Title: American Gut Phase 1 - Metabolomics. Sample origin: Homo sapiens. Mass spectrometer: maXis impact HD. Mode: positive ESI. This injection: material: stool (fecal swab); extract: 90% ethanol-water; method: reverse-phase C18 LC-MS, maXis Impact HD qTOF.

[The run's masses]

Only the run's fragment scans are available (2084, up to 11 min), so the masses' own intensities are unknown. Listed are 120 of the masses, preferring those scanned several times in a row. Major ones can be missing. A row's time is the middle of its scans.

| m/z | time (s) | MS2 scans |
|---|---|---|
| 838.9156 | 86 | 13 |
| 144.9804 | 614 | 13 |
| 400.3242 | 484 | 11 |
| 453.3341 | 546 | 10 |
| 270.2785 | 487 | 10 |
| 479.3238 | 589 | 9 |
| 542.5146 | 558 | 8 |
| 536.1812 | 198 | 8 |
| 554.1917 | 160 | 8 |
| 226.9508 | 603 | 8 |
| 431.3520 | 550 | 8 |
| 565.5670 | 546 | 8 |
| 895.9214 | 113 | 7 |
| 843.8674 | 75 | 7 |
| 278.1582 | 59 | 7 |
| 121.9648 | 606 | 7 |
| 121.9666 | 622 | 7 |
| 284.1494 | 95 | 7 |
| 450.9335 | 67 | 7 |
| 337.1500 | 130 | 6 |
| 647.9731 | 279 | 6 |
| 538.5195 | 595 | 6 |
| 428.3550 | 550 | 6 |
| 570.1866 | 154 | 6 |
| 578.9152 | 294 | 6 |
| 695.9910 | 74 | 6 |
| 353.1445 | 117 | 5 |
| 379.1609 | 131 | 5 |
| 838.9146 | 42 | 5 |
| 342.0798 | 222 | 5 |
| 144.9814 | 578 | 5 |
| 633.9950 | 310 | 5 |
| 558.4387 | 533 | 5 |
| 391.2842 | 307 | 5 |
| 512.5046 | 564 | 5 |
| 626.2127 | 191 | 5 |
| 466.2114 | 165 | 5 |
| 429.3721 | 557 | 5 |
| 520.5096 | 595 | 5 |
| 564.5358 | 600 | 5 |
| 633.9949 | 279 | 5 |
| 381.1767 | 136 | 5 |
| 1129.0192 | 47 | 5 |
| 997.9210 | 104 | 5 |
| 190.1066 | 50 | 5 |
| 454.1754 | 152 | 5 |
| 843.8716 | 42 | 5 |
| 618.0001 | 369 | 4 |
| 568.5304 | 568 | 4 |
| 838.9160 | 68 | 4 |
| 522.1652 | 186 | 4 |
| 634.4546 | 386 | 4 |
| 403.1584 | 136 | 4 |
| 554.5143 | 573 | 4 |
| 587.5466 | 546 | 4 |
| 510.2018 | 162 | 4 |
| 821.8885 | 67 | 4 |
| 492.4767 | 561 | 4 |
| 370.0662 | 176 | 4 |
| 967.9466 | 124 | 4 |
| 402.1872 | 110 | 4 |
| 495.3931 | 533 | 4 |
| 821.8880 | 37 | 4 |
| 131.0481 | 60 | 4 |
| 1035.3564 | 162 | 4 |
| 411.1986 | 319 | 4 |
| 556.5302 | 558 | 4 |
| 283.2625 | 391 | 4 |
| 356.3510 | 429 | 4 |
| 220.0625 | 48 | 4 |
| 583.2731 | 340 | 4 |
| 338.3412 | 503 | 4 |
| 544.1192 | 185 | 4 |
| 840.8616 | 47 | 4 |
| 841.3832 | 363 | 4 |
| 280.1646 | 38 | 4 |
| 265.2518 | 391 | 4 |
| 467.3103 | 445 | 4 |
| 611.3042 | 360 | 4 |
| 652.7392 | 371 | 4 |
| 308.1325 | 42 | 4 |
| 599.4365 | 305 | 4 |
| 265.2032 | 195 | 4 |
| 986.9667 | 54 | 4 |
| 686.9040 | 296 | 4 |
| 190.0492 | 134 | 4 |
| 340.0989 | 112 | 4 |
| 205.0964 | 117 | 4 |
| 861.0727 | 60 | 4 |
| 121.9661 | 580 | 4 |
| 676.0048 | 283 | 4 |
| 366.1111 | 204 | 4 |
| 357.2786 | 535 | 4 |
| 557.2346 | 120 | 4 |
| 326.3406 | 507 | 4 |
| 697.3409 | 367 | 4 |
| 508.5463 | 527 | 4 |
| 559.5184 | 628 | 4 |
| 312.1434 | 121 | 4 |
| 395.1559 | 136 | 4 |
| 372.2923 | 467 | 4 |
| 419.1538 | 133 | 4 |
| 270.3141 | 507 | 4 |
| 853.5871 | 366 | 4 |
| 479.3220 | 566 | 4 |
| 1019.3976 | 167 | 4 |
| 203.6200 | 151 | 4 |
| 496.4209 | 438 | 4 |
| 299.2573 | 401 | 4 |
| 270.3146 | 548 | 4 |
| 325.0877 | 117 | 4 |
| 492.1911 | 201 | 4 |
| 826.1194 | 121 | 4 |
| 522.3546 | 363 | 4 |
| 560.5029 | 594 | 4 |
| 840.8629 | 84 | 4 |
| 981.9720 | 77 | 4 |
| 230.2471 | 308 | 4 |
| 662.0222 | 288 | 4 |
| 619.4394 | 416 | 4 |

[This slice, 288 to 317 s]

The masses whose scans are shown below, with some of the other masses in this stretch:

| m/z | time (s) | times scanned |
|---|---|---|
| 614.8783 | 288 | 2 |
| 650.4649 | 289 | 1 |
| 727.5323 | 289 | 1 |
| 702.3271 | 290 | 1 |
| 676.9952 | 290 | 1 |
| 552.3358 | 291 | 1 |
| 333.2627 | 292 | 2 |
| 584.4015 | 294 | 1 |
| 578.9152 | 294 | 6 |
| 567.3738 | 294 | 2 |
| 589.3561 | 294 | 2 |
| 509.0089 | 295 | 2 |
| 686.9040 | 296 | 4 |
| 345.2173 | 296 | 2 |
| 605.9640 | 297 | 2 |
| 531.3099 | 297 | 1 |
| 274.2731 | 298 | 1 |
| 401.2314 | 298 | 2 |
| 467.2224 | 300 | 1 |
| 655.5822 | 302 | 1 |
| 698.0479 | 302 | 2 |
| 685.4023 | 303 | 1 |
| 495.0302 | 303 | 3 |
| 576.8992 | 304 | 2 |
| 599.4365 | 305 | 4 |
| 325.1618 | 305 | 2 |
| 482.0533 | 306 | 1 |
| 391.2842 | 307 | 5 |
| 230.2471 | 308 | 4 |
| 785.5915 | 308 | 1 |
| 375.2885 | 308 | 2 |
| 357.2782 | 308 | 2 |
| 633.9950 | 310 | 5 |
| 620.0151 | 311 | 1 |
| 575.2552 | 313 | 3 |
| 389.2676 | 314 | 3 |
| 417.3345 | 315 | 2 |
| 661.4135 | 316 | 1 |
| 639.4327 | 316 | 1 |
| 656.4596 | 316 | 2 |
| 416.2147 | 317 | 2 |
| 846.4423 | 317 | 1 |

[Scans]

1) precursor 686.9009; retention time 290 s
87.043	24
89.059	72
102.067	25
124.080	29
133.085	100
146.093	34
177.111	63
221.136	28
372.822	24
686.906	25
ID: Fragments with one fitting formula: 89.059 C4H9O2+, 87.043 C4H7O2+. Often a marker: 89.059 (polyethylene glycol unit); isomers are possible.

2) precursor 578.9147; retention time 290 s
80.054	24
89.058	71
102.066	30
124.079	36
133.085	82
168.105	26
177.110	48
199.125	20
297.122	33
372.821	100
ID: Fragments with one fitting formula: 89.058 C4H9O2+. Often a marker: 89.058 (polyethylene glycol unit); isomers are possible.

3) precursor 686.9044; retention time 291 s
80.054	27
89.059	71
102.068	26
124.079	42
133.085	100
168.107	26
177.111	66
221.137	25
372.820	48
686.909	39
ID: Fragments with one fitting formula: 89.059 C4H9O2+. Often a marker: 89.059 (polyethylene glycol unit); isomers are possible.

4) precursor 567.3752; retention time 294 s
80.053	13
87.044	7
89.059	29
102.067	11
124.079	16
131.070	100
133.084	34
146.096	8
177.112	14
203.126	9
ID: Fragments with one fitting formula: 146.096 C10H12N+, 89.059 C4H9O2+, 87.044 C4H7O2+. Often a marker: 89.059 (polyethylene glycol unit); isomers are possible.

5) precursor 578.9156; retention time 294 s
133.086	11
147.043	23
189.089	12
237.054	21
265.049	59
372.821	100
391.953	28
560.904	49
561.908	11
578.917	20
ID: Losses from the precursor: H2O to 560.904. Fragments with one fitting formula: 133.086 C6H13O3+.

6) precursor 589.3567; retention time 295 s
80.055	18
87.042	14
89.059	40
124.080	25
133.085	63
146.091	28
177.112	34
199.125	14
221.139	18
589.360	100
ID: Fragments with one fitting formula: 146.091 C5H12N3O2+, 89.059 C4H9O2+. Often a marker: 89.059 (polyethylene glycol unit); isomers are possible.

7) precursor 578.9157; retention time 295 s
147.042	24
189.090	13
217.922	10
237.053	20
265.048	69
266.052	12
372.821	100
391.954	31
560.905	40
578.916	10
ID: Losses from the precursor: H2O to 560.905.

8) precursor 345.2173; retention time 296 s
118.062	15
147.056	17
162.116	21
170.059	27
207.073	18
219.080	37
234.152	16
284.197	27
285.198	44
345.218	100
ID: Tentative composition C20H29N2O3+.

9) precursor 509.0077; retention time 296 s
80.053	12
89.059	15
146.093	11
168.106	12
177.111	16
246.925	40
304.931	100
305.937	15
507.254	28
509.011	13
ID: Fragments with one fitting formula: 89.059 C4H9O2+. Often a marker: 89.059 (polyethylene glycol unit); isomers are possible.

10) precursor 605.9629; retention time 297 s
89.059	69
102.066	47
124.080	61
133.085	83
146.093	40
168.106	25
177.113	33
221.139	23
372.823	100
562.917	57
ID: Fragments with one fitting formula: 89.059 C4H9O2+. Often a marker: 89.059 (polyethylene glycol unit); isomers are possible.

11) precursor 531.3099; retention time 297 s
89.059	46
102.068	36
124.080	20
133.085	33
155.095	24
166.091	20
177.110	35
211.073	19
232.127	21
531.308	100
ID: Fragments with one fitting formula: 89.059 C4H9O2+. Often a marker: 89.059 (polyethylene glycol unit); isomers are possible.

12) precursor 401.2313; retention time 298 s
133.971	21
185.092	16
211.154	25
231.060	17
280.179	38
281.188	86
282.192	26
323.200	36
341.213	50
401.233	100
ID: Likely formula C24H32O5 ([M+H]+, ion C24H33O5+).

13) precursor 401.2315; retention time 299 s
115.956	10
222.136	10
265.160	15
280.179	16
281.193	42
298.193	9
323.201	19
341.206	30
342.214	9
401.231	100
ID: Likely formula C24H32O5 ([M+H]+, ion C24H33O5+).

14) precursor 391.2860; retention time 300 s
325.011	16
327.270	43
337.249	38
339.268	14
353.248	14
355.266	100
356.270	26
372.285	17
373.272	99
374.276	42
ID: Likely formula C24H38O4 ([M+H]+, ion C24H39O4+).

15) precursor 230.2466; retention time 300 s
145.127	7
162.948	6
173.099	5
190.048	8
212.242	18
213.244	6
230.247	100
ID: Tentative composition C14H32NO+. A better scan would help confirm this.

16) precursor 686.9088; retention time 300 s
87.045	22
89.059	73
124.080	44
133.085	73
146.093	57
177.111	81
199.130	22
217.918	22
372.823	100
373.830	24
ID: Fragments with one fitting formula: 89.059 C4H9O2+. Often a marker: 89.059 (polyethylene glycol unit); isomers are possible.

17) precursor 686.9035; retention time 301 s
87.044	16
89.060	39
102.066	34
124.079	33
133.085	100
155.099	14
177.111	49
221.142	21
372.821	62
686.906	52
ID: Fragments with one fitting formula: 89.060 C4H9O2+, 87.044 C4H7O2+. Often a marker: 89.060 (polyethylene glycol unit); isomers are possible.

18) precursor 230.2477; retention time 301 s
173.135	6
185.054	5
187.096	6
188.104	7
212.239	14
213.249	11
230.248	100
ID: Tentative composition C14H32NO+.

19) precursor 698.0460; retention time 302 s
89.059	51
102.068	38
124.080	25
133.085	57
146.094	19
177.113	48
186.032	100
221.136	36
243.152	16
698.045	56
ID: Fragments with one fitting formula: 133.085 C6H13O3+, 89.059 C4H9O2+. Often a marker: 133.085 (polyethylene glycol unit), 89.059 (polyethylene glycol unit); isomers are possible.

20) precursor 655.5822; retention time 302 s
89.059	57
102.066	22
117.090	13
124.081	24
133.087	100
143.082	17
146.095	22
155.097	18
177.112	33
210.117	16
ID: Fragments with one fitting formula: 146.095 C10H12N+, 89.059 C4H9O2+. Often a marker: 89.059 (polyethylene glycol unit); isomers are possible.

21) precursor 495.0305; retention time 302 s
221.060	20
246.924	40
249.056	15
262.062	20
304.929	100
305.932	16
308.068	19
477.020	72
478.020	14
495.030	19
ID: The ion is best explained as C17H14BrF2N8O3+.
Annotated peaks: 246.924 = C5HBrFN4O2+ | 477.020 = C17H12BrF2N8O2+ loss of H2O | 495.030 = C17H14BrF2N8O3+ precursor

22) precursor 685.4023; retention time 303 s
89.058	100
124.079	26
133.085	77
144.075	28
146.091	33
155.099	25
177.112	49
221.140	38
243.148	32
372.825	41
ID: Fragments with one fitting formula: 146.091 C5H12N3O2+, 144.075 C5H10N3O2+, 133.085 C6H13O3+, 89.058 C4H9O2+. Often a marker: 133.085 (polyethylene glycol unit), 89.058 (polyethylene glycol unit); isomers are possible.

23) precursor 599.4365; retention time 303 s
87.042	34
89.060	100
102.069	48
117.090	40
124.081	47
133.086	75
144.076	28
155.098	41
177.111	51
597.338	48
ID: Likely formula C30H62O11 ([M+H]+, ion C30H63O11+).

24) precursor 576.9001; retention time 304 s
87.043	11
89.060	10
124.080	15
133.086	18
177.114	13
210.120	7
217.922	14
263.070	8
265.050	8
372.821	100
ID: Fragments with one fitting formula: 133.086 C6H13O3+, 89.060 C4H9O2+, 87.043 C4H7O2+. Often a marker: 133.086 (polyethylene glycol unit); isomers are possible.

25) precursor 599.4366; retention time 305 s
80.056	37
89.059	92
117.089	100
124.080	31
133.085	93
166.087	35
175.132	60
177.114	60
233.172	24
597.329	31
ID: Ion formula C30H63O11+; adduct and structure open. A better scan would help confirm this.

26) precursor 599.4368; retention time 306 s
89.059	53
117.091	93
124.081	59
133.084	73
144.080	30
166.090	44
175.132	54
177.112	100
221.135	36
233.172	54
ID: Ion formula C30H63O11+; adduct and structure open. A better scan would help confirm this. Much of the strong signal is not assigned to this ion.

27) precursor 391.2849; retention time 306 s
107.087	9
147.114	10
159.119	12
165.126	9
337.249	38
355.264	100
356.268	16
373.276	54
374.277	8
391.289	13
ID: Ion formula C24H39O4+; adduct and structure open. A better scan would help confirm this.

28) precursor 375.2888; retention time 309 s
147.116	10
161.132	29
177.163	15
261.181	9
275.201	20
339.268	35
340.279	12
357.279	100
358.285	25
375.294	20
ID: Ion formula C24H39O3+; adduct and structure open.

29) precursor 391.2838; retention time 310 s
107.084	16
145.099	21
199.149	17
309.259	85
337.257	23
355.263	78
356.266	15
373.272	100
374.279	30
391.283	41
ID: Ion formula C24H39O4+; adduct and structure open. Confidence 0.98. Class: Steroids and steroid derivatives. A better scan would help confirm this.
Ranked candidates for C24H38O4 [M+H]+: 12-Ketolithocholic acid, CC(CCC(=O)O)C1CCC2C3CCC4CC(O)CCC4(C)C3CC(=O)C12C 0.15 | 3beta-Hydroxy-11-oxo-5beta-cholan-24-oic Acid, CC(CCC(=O)O)C1CCC2C3CCC4CC(O)CCC4(C)C3C(=O)CC12C 0.06 | 3a,7k-chenodeoxy-cholic-acid, CC(CCC(=O)O)C1CCC2C3C(=O)CC4CC(O)CCC4(C)C3CCC12C 0.05 | 12alpha-hydroxy-3-oxo-5beta-cholan-24-oate, CC(CCC(=O)O)C1CCC2C3CCC4CC(=O)CCC4(C)C3CC(O)C12C 0.03 | not listed 0.71
Annotated peaks: 107.084 = C8H11+ | 355.263 = C24H35O2+ loss of 2 H2O | 373.272 = C24H37O3+ loss of H2O | 374.279 = C24H38O3+• | 391.283 = C24H39O4+ precursor

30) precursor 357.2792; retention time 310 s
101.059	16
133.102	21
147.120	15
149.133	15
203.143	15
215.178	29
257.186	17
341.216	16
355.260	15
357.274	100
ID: Unassigned.

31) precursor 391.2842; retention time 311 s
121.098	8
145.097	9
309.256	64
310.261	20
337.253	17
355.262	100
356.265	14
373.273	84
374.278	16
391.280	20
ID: [M+H]+ of C24H38O4. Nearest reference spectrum 12-Ketolithocholic acid, CC(CCC(=O)O)C1CCC2C3CCC4CC(O)CCC4(C)C3CC(=O)C12C; the fit is partial, so an isomer is as likely. Belongs to Lipids and lipid-like molecules > Steroids and steroid derivatives.
Annotated peaks: 309.256 = C23H33+ | 337.253 = C24H33O+ loss of 3 H2O | 355.262 = C24H35O2+ loss of 2 H2O | 373.273 = C24H37O3+ loss of H2O | 391.280 = C24H39O4+ precursor

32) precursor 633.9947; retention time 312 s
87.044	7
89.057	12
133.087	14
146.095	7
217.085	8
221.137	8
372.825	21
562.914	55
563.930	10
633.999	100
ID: Fragments with one fitting formula: 146.095 C10H12N+, 87.044 C4H7O2+.

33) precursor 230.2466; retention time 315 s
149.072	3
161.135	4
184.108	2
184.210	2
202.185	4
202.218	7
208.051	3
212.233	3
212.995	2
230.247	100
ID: Ion formula C14H32NO+; adduct and structure open. A better scan would help confirm this.

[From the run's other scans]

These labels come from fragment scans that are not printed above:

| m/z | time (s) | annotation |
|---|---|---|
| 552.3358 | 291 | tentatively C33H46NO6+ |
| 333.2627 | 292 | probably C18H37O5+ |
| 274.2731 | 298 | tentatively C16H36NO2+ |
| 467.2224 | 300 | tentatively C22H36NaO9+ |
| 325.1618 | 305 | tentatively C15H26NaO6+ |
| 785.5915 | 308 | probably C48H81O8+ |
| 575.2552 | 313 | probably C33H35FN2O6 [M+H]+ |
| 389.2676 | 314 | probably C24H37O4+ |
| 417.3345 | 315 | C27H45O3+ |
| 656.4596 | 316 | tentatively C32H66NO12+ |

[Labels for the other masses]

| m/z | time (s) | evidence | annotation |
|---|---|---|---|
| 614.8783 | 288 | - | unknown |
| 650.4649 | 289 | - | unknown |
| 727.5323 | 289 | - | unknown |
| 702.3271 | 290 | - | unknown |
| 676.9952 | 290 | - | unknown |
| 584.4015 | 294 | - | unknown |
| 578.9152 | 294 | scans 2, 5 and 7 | unknown |
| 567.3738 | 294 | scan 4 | unknown |
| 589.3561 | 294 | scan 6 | unknown |
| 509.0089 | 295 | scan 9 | unknown |
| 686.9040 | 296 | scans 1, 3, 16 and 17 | unknown |
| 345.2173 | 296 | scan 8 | tentatively C20H29N2O3+ |
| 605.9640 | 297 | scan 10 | unknown |
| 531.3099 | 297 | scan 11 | unknown |
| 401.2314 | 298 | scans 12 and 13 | probably C24H32O5 [M+H]+ |
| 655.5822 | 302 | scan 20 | unknown |
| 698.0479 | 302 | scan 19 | unknown |
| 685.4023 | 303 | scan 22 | unknown |
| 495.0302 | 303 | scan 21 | C17H14BrF2N8O3+ |
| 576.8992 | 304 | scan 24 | unknown |
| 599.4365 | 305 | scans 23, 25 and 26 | probably C30H62O11 [M+H]+ |
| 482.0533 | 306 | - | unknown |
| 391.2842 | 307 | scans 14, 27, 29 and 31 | tentatively 12-Ketolithocholic acid or an isomer, C24H38O4 [M+H]+ |
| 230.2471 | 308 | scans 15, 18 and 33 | tentatively C14H32NO+ |
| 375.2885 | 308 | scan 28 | probably C24H39O3+ |
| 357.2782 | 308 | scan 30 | unknown |
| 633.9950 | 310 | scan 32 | unknown |
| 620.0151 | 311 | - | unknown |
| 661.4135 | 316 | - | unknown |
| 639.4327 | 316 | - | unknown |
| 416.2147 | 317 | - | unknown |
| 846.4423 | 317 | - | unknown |